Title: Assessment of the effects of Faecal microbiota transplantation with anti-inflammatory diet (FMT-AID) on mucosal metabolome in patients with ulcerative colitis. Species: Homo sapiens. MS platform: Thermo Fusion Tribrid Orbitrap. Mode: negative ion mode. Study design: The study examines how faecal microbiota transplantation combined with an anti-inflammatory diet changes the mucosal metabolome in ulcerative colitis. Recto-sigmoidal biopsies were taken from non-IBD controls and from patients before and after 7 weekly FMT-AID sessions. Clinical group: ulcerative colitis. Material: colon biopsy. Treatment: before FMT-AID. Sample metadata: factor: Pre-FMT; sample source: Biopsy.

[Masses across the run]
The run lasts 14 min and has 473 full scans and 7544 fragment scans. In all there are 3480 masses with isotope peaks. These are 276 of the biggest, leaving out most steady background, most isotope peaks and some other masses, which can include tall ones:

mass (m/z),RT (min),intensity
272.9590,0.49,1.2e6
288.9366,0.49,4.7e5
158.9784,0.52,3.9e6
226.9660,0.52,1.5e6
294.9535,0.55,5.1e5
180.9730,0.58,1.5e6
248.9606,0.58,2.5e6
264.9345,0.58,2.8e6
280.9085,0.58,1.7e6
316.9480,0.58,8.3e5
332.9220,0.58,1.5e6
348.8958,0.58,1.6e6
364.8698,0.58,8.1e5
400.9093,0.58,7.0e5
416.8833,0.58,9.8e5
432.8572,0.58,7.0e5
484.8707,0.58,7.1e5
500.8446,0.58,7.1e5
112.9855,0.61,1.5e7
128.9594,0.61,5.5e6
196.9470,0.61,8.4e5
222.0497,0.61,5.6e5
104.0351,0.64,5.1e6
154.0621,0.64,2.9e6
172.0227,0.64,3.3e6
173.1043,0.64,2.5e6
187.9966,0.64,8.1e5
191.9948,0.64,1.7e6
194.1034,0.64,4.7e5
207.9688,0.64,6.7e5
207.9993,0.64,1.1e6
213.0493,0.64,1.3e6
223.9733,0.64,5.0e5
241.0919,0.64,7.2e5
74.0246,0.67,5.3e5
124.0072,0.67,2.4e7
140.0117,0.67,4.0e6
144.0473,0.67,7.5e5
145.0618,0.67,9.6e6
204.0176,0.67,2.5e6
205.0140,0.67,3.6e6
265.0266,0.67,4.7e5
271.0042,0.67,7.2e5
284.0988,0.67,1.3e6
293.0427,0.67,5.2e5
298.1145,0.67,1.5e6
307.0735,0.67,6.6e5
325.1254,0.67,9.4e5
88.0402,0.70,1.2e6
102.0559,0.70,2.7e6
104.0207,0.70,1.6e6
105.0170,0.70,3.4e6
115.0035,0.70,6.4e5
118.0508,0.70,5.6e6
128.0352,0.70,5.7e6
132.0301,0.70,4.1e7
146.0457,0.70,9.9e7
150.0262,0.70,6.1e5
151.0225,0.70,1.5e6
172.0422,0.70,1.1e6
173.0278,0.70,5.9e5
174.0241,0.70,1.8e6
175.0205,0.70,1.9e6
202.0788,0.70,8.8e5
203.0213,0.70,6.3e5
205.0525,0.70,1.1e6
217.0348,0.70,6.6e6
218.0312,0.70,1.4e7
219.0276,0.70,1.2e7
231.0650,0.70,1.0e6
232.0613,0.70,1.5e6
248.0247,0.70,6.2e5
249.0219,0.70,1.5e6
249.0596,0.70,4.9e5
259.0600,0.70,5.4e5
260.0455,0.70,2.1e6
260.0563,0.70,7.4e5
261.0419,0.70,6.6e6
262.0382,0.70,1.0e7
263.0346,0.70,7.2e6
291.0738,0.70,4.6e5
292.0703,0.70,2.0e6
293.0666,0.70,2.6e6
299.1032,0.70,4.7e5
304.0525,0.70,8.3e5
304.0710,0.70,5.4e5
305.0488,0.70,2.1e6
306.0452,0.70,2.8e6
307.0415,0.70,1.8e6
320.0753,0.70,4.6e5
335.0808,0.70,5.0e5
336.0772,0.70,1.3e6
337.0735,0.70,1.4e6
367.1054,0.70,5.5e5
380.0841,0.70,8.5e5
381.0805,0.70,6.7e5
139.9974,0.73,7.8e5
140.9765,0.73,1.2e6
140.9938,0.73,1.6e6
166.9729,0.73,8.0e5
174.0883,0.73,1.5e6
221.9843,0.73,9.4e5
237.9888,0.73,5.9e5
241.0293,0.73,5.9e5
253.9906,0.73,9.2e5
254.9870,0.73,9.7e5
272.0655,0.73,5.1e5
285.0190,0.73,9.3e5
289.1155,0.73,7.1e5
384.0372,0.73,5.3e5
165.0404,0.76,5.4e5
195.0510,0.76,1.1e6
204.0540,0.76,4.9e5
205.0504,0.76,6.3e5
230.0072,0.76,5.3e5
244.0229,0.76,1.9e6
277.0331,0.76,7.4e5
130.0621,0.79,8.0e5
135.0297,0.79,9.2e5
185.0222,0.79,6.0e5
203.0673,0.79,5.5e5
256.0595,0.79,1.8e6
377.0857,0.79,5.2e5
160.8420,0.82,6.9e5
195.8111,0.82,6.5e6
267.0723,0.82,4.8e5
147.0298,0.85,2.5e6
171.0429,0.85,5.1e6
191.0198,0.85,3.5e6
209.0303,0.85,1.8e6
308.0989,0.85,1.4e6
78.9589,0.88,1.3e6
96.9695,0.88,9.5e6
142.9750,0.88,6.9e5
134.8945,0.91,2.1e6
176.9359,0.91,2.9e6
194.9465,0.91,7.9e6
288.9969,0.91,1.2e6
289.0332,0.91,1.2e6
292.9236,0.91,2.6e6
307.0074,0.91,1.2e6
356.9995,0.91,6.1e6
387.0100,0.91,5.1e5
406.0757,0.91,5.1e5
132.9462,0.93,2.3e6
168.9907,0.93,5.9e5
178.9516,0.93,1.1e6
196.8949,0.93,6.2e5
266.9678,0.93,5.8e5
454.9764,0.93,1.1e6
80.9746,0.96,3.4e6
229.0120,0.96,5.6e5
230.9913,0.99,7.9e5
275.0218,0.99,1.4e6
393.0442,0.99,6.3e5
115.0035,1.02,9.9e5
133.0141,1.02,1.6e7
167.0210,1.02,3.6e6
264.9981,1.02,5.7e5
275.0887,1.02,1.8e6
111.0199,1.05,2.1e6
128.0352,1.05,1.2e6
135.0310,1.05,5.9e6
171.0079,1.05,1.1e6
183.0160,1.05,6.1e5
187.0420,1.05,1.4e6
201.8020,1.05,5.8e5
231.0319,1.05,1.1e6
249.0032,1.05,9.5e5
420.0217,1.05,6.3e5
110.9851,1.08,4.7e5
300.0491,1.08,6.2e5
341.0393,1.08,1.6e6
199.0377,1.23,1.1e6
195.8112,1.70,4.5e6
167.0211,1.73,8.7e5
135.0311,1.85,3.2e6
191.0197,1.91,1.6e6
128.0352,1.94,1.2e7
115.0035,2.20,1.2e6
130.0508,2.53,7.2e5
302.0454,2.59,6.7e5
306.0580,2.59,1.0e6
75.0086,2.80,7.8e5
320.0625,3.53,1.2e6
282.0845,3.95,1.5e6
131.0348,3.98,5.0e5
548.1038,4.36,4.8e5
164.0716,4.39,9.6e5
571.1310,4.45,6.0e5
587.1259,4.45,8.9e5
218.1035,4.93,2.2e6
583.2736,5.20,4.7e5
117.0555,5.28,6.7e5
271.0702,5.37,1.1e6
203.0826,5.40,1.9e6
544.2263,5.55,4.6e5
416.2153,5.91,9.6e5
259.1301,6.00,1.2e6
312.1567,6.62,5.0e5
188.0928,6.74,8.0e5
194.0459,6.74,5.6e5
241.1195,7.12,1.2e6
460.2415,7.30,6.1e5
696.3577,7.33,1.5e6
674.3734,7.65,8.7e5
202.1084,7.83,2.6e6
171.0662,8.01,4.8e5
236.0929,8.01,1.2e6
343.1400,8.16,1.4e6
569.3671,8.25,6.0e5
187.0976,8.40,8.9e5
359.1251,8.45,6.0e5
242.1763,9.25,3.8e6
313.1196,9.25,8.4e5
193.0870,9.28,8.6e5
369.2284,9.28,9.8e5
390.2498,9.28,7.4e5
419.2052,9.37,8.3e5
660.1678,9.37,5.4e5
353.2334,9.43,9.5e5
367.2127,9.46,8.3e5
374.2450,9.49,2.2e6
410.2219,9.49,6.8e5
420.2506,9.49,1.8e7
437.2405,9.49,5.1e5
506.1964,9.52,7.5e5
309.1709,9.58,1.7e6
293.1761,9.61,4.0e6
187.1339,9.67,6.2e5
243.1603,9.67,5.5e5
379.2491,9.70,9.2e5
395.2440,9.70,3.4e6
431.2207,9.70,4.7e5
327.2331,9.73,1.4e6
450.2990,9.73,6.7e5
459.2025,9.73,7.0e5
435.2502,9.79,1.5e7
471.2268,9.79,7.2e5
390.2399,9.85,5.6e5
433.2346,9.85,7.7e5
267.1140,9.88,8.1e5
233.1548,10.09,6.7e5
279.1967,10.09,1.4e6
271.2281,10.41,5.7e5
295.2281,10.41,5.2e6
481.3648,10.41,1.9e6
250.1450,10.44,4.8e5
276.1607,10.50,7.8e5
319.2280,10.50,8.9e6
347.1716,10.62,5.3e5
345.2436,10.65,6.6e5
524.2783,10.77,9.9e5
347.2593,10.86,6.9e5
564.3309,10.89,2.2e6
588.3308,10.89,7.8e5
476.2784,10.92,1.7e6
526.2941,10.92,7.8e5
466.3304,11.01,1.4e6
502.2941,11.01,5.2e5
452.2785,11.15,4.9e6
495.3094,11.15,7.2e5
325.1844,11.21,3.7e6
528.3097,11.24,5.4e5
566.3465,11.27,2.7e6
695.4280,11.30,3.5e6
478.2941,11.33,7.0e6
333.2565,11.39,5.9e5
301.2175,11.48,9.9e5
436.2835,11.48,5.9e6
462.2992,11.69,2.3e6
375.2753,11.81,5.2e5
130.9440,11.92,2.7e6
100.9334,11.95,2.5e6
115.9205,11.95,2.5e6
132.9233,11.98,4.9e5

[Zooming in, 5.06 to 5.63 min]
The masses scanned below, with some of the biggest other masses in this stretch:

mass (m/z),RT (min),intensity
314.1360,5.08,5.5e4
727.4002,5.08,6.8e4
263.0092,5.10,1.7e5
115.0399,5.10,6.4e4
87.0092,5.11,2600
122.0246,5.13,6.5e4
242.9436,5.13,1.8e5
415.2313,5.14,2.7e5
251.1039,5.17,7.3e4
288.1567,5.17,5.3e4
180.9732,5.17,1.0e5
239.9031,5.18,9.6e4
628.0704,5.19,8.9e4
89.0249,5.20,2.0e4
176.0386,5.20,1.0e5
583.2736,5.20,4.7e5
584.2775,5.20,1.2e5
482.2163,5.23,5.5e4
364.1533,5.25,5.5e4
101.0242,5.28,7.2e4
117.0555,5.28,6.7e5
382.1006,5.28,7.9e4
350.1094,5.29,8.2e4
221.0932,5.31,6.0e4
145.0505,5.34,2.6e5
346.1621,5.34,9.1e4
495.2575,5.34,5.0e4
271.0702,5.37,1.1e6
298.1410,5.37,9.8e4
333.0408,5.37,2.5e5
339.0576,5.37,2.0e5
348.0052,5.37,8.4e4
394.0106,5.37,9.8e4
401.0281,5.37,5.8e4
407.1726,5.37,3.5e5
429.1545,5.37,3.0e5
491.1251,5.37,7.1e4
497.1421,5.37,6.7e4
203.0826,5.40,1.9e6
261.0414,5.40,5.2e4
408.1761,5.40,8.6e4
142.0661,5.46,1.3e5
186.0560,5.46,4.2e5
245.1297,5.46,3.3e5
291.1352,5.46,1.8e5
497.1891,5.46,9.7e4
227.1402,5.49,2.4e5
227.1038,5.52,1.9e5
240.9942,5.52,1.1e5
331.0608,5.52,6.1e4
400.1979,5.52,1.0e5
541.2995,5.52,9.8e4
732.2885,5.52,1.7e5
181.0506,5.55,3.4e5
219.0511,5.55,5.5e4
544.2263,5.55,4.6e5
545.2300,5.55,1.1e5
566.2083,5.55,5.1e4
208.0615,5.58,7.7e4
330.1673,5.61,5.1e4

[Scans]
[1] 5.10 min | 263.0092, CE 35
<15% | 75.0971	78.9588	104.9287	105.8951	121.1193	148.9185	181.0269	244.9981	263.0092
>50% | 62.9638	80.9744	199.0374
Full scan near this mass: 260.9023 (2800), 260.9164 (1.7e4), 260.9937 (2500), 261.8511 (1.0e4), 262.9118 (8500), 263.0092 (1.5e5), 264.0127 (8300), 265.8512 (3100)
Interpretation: Losses from the precursor: H2O to 244.9981. Best ion formula, uncertain: C5H13O8P2-. Estimated probability 0.89.

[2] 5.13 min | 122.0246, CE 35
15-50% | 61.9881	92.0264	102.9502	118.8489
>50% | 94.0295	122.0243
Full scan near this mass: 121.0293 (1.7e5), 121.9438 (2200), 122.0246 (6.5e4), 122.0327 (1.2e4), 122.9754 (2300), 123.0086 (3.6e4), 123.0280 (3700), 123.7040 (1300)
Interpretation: Losses from the precursor: CO to 94.0295. Best ion formula, uncertain: C6H4NO2-.

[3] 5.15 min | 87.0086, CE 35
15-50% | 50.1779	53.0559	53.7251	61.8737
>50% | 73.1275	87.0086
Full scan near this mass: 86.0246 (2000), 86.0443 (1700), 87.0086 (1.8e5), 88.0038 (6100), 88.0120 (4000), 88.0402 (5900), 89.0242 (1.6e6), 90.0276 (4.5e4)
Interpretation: Best ion formula, uncertain: C3H3O3-. A better scan would help confirm this. Much of the strong signal is not assigned to this ion.

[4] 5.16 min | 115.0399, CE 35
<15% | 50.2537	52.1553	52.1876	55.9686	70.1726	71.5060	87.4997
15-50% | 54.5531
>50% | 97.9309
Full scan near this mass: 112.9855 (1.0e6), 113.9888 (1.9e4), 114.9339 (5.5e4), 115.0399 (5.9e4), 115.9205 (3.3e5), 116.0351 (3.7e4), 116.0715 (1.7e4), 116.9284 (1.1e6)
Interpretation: Composition C5H7O3-; not identified further. A better scan would help confirm this. Much of the strong signal is not assigned to this ion. The spectrum may be mixed.

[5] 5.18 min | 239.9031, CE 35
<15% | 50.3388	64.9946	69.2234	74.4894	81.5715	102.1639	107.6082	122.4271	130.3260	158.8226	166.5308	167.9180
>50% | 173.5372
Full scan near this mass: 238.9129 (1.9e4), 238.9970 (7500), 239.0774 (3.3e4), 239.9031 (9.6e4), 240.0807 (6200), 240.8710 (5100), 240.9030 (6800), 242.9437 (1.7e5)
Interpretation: Likely iron adduct ion: FeC3H4O7S-. A better scan would help confirm this. Estimated probability 0.78.

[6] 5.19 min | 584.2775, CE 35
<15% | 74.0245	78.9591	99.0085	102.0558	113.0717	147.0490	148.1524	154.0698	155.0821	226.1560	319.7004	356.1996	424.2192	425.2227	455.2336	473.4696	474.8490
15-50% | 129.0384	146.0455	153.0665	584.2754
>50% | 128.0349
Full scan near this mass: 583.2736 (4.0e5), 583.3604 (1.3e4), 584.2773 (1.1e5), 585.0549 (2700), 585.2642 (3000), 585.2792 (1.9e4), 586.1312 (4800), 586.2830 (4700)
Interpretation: Losses from the precursor: C5H7NO3 to 455.2336. Ion C25H39N6O10-, likely [M-H]- of C25H40N6O10; structure open. Estimated probability 0.92. Likely class: Polypeptides. What was isolated is the M+1 isotope of that ion.

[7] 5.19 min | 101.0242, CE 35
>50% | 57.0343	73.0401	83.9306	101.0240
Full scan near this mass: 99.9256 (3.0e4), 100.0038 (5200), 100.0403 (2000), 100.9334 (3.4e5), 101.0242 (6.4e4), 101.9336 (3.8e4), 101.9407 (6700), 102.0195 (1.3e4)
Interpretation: Losses from the precursor: CO2 to 57.0343. Best ion formula, uncertain: C4H5O3-. The spectrum may be mixed.

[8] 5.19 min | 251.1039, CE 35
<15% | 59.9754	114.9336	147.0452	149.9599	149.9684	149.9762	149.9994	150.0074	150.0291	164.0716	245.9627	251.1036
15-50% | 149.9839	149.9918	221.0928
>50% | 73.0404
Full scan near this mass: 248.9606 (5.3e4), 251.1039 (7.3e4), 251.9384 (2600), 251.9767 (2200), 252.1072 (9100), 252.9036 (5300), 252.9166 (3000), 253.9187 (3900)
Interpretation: Losses from the precursor: CH2O to 221.0928. [M-H]- of C12H16N2O4; probably Ser-phe, NC(CO)C(=O)NC(Cc1ccccc1)C(=O)O or a near isomer. Estimated probability 0.71.

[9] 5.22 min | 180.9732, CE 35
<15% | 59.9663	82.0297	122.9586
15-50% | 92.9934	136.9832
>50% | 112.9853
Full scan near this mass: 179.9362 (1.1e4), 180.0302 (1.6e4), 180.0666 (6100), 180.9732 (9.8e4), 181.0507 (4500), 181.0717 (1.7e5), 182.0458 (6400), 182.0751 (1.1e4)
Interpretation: Losses from the precursor: CO2 to 136.9832. Tentatively Trifluoroacetic acid, O=C(O)C(F)(F)F (C2HF3O2, [M-H+HCOONa]-). Another ion of the same compound would help confirm this. Estimated probability 0.69. The spectrum may be mixed.

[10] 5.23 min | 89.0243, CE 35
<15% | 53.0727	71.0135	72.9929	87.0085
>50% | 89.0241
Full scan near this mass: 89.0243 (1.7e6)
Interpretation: Losses from the precursor: H2O to 71.0135. Ion C3H5O3-, likely [M-H]- of C3H6O3; structure open. Estimated probability 0.77.
Chance of each structure for C3H6O3 [M-H]-:
  0.36 Dihydroxyacetone, O=C(CO)CO
  0.07 Lactic acid, CC(O)C(=O)O
  0.05 1,1-dihydroxypropan-2-one, CC(=O)C(O)O
  0.52 none of these

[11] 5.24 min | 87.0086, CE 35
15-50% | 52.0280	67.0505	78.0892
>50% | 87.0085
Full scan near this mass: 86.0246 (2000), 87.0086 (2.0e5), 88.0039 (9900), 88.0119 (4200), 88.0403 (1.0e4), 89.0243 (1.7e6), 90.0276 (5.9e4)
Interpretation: Best ion formula, uncertain: C3H3O3-. May be an in-source fragment.

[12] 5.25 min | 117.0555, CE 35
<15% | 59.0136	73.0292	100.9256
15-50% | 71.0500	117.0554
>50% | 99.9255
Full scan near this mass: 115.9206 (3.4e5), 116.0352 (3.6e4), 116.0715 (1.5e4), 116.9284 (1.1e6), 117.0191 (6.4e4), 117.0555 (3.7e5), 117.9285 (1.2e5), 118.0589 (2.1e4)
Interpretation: Composition C5H9O3-; not identified further. A better scan would help confirm this. The spectrum may be mixed.

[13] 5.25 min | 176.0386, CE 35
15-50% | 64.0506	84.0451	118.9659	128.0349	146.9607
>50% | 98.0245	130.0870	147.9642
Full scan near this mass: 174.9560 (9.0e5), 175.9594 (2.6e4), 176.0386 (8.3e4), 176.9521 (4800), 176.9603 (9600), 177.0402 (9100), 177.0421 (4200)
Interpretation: Losses from the precursor: CH4S to 128.0349. Composition C6H10NO3S-; not identified further. A better scan would help confirm this. Much of the strong signal is not assigned to this ion.

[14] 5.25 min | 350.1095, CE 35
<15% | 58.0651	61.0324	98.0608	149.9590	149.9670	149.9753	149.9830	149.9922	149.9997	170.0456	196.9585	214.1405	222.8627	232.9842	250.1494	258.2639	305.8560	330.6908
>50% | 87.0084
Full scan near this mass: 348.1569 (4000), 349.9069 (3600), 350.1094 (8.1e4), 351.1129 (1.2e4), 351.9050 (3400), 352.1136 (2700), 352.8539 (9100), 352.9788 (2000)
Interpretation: Losses from the precursor: C6H12O6 to 170.0456. Ion C13H20NO10-, likely [M-H]- of C13H21NO10; structure open. Estimated probability 0.86. Likely class: Organooxygen compounds. A better scan would help confirm this.
Chance of each structure for C13H21NO10 [M-H]-:
  0.35 N-Acetyl-9-O-acetylneuraminic acid, CC(=O)NC1C(O)CC(O)(C(=O)O)OC1C(O)C(O)COC(C)=O
  0.10 7-O-Acetyl-N-acetylneuraminic acid, CC(=O)NC1C(O)CC(O)(C(=O)O)OC1C(OC(C)=O)C(O)CO
  0.06 CC(=O)NC1C(OC(C)=O)CC(O)(C(=O)O)OC1C(O)C(O)CO
  0.49 none of these

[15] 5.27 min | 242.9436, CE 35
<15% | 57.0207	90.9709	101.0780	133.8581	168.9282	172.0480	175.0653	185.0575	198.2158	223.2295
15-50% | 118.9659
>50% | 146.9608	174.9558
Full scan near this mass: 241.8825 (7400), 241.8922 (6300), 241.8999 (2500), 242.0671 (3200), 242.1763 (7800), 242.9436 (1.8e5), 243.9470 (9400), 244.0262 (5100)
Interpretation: Likely inorganic or metal-containing ion. Estimated probability 0.80.

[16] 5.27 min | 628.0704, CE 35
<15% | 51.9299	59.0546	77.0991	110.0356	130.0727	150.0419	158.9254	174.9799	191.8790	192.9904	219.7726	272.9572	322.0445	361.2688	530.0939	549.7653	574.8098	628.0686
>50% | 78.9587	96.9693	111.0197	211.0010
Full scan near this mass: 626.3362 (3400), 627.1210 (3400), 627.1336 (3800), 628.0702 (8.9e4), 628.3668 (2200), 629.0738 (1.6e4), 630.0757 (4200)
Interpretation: Ion C18H24N5O16P2-, likely [M-H]- of C18H25N5O16P2; structure open. Estimated probability 0.98.
Chance of each structure for C18H25N5O16P2 [M-H]-:
  0.27 Nc1ccn(C2OC(COP(=O)(O)O)C(OP(=O)(O)OCC3OC(n4ccc(=O)[nH]c4=O)C(O)C3O)C2O)c(=O)n1
  0.19 Nc1ccn(C2OC(COP(=O)(O)OC3C(COP(=O)(O)O)OC(n4ccc(=O)[nH]c4=O)C3O)C(O)C2O)c(=O)n1
  0.54 none of these

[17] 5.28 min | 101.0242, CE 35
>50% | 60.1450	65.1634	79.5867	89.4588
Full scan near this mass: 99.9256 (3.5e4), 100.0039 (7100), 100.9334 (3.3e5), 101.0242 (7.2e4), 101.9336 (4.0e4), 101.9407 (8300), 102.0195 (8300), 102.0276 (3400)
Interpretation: Best ion formula, uncertain: C4H5O3-. May be an in-source fragment. Much of the strong signal is not assigned to this ion. The spectrum may be mixed.

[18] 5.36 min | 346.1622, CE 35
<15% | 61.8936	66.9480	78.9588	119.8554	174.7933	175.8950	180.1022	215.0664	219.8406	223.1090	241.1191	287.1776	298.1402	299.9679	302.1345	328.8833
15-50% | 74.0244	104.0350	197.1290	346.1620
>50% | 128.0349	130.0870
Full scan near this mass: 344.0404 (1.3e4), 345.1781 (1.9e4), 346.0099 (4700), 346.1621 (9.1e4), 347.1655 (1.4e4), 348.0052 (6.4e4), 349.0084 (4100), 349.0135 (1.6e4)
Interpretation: Ion C14H24N3O7-, likely [M-H]- of C14H25N3O7; structure open. Estimated probability 0.79.
Chance of each structure for C14H25N3O7 [M-H]-:
  0.19 CC(C)CC(NC(=O)CCC(N)C(=O)O)C(=O)NC(CO)C(=O)O
  0.07 Ile-Glu-Ser, CCC(C)C(N)C(=O)NC(CCC(=O)O)C(=O)NC(CO)C(=O)O
  0.04 Ser-Glu-Leu, CC(C)CC(NC(=O)C(CCC(=O)O)NC(=O)C(N)CO)C(=O)O
  0.04 CC(C)CC(NC(=O)C(CO)NC(=O)CCC(N)C(=O)O)C(=O)O (in silico)
  0.04 Ser-Leu-Glu, CC(C)CC(NC(=O)C(N)CO)C(=O)NC(CCC(=O)O)C(=O)O
  0.62 none of these

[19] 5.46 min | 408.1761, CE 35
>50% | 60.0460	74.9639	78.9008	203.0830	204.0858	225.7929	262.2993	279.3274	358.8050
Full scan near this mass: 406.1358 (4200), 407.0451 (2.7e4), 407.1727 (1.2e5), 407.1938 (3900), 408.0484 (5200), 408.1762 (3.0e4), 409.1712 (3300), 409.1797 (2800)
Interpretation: Composition C22H23N4O4-; not identified further. What was isolated is the M+1 isotope of that ion.

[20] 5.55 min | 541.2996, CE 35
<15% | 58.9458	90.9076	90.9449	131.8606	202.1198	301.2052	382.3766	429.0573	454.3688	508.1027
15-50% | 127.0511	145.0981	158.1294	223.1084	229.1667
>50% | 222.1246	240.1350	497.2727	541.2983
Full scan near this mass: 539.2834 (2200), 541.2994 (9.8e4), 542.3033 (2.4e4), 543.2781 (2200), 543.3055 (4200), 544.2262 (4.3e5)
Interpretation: Ion C24H41N6O8-, likely [M-H]- of C24H42N6O8; structure open. Estimated probability 0.97. Likely class: Polypeptides.

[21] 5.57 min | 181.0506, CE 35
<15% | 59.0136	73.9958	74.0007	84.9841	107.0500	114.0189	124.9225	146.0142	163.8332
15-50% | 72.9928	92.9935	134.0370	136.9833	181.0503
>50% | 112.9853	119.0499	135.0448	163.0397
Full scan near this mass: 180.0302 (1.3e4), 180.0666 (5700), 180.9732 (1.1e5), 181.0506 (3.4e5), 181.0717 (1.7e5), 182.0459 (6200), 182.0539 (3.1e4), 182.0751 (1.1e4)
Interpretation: Composition C9H9O4-; not identified further. Estimated probability 1.00. Likely class: Phenylpropanoic acids.

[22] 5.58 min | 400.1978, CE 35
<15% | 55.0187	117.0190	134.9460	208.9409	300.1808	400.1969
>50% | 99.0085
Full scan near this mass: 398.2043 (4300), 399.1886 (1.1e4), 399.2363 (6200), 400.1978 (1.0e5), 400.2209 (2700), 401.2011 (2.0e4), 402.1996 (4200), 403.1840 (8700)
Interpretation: Best ion formula, uncertain: C19H30NO8-. Estimated probability 0.86.

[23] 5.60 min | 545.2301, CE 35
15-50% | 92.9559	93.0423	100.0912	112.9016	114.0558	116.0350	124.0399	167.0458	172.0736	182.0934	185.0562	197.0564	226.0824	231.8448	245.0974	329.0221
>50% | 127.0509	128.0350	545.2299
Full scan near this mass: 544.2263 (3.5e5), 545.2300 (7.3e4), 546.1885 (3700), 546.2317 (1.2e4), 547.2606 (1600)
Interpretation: Ion C22H34N5O11-, likely [M-H]- of C22H35N5O11; structure open. Estimated probability 0.92. Likely class: Polypeptides. What was isolated is the M+1 isotope of that ion.

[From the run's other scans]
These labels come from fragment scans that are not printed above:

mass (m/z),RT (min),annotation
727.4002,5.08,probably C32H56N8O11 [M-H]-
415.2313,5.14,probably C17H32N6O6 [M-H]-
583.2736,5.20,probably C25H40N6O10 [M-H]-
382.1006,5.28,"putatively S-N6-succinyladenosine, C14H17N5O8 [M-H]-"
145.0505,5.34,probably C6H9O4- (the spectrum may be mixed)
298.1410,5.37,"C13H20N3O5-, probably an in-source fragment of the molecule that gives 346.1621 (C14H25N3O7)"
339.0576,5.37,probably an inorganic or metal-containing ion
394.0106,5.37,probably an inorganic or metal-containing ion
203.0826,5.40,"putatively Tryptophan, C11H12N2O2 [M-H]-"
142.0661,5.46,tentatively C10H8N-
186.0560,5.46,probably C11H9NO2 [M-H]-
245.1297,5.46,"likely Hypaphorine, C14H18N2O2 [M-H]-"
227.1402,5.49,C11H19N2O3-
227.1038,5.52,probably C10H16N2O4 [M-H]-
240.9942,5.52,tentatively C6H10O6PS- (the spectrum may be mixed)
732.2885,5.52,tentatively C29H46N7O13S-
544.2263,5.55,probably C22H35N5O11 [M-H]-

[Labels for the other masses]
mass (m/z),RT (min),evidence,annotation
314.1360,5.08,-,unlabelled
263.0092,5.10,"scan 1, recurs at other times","tentatively C5H13O8P2- (perhaps background, or a peak's tail)"
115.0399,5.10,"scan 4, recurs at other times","probably C5H7O3- (the spectrum may be mixed) (perhaps background, or a peak's tail)"
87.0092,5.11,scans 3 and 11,tentatively C3H3O3- (the spectrum may be mixed)
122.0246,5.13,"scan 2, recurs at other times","tentatively C6H4NO2- (perhaps background, or a peak's tail)"
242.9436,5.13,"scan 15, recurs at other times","probably an inorganic or metal-containing ion (perhaps background, or a peak's tail)"
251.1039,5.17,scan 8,"likely Ser-phe or an isomer, C12H16N2O4 [M-H]-"
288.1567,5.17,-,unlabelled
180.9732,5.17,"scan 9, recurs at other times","tentatively Trifluoroacetic acid, C2HF3O2 [M-H+HCOONa]- (the spectrum may be mixed), usually a lab contaminant (perhaps background, or a peak's tail)"
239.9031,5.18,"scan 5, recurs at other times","probably an iron adduct ion (perhaps background, or a peak's tail)"
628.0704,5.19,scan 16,probably C18H25N5O16P2 [M-H]-
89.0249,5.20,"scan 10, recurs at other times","probably C3H6O3 [M-H]- (perhaps background, or a peak's tail)"
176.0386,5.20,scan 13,probably C6H10NO3S- (the spectrum may be mixed)
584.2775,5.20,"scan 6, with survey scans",probably an isotope peak of 583.2736
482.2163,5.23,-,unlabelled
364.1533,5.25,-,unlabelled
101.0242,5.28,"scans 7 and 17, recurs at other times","tentatively C4H5O3- (the spectrum may be mixed) (perhaps background, or a peak's tail)"
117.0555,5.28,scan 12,probably C5H9O3- (the spectrum may be mixed)
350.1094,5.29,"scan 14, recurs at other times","probably C13H21NO10 [M-H]- (perhaps background, or a peak's tail)"
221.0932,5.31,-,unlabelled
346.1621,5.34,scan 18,probably C14H25N3O7 [M-H]-
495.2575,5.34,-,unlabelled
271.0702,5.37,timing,probably [M-H+HCOONa]- of the molecule that gives 203.0826 (putatively Tryptophan)
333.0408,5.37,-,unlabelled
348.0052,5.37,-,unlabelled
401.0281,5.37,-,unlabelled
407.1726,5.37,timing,probably [2M-H]- of the molecule that gives 203.0826 (putatively Tryptophan)
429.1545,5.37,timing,probably [2M+Na-2H]- of the molecule that gives 203.0826 (putatively Tryptophan)
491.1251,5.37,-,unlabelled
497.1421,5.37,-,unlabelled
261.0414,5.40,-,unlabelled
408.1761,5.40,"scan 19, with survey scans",probably an isotope peak of 407.1726
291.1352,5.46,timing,probably [M+HCOO]- of the molecule that gives 245.1297 (likely Hypaphorine)
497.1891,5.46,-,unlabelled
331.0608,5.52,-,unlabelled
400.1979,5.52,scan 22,tentatively C19H30NO8-
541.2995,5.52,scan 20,probably C24H42N6O8 [M-H]-
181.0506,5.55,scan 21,C9H9O4-
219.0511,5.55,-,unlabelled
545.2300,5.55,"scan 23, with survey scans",probably an isotope peak of 544.2263
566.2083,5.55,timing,probably [M+Na-2H]- of the molecule that gives 544.2263 (C22H35N5O11)
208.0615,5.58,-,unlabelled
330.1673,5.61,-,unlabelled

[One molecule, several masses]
- At 5.34 min, 2 masses probably come from one molecule, C14H25N3O7: 346.1621 [M-H]- and 298.1410 fragment.
- At 5.40 min, 4 masses probably come from one molecule, putatively Tryptophan (C11H12N2O2): 203.0826 [M-H]-, 271.0702 [M-H+HCOONa]-, 407.1726 [2M-H]- and 429.1545 [2M+Na-2H]-.
- At 5.46 min, 2 masses probably come from one molecule, likely Hypaphorine (C14H18N2O2): 245.1297 [M-H]- and 291.1352 [M+HCOO]-.
- At 5.55 min, 2 masses probably come from one molecule, C22H35N5O11: 544.2263 [M-H]- and 566.2083 [M+Na-2H]-.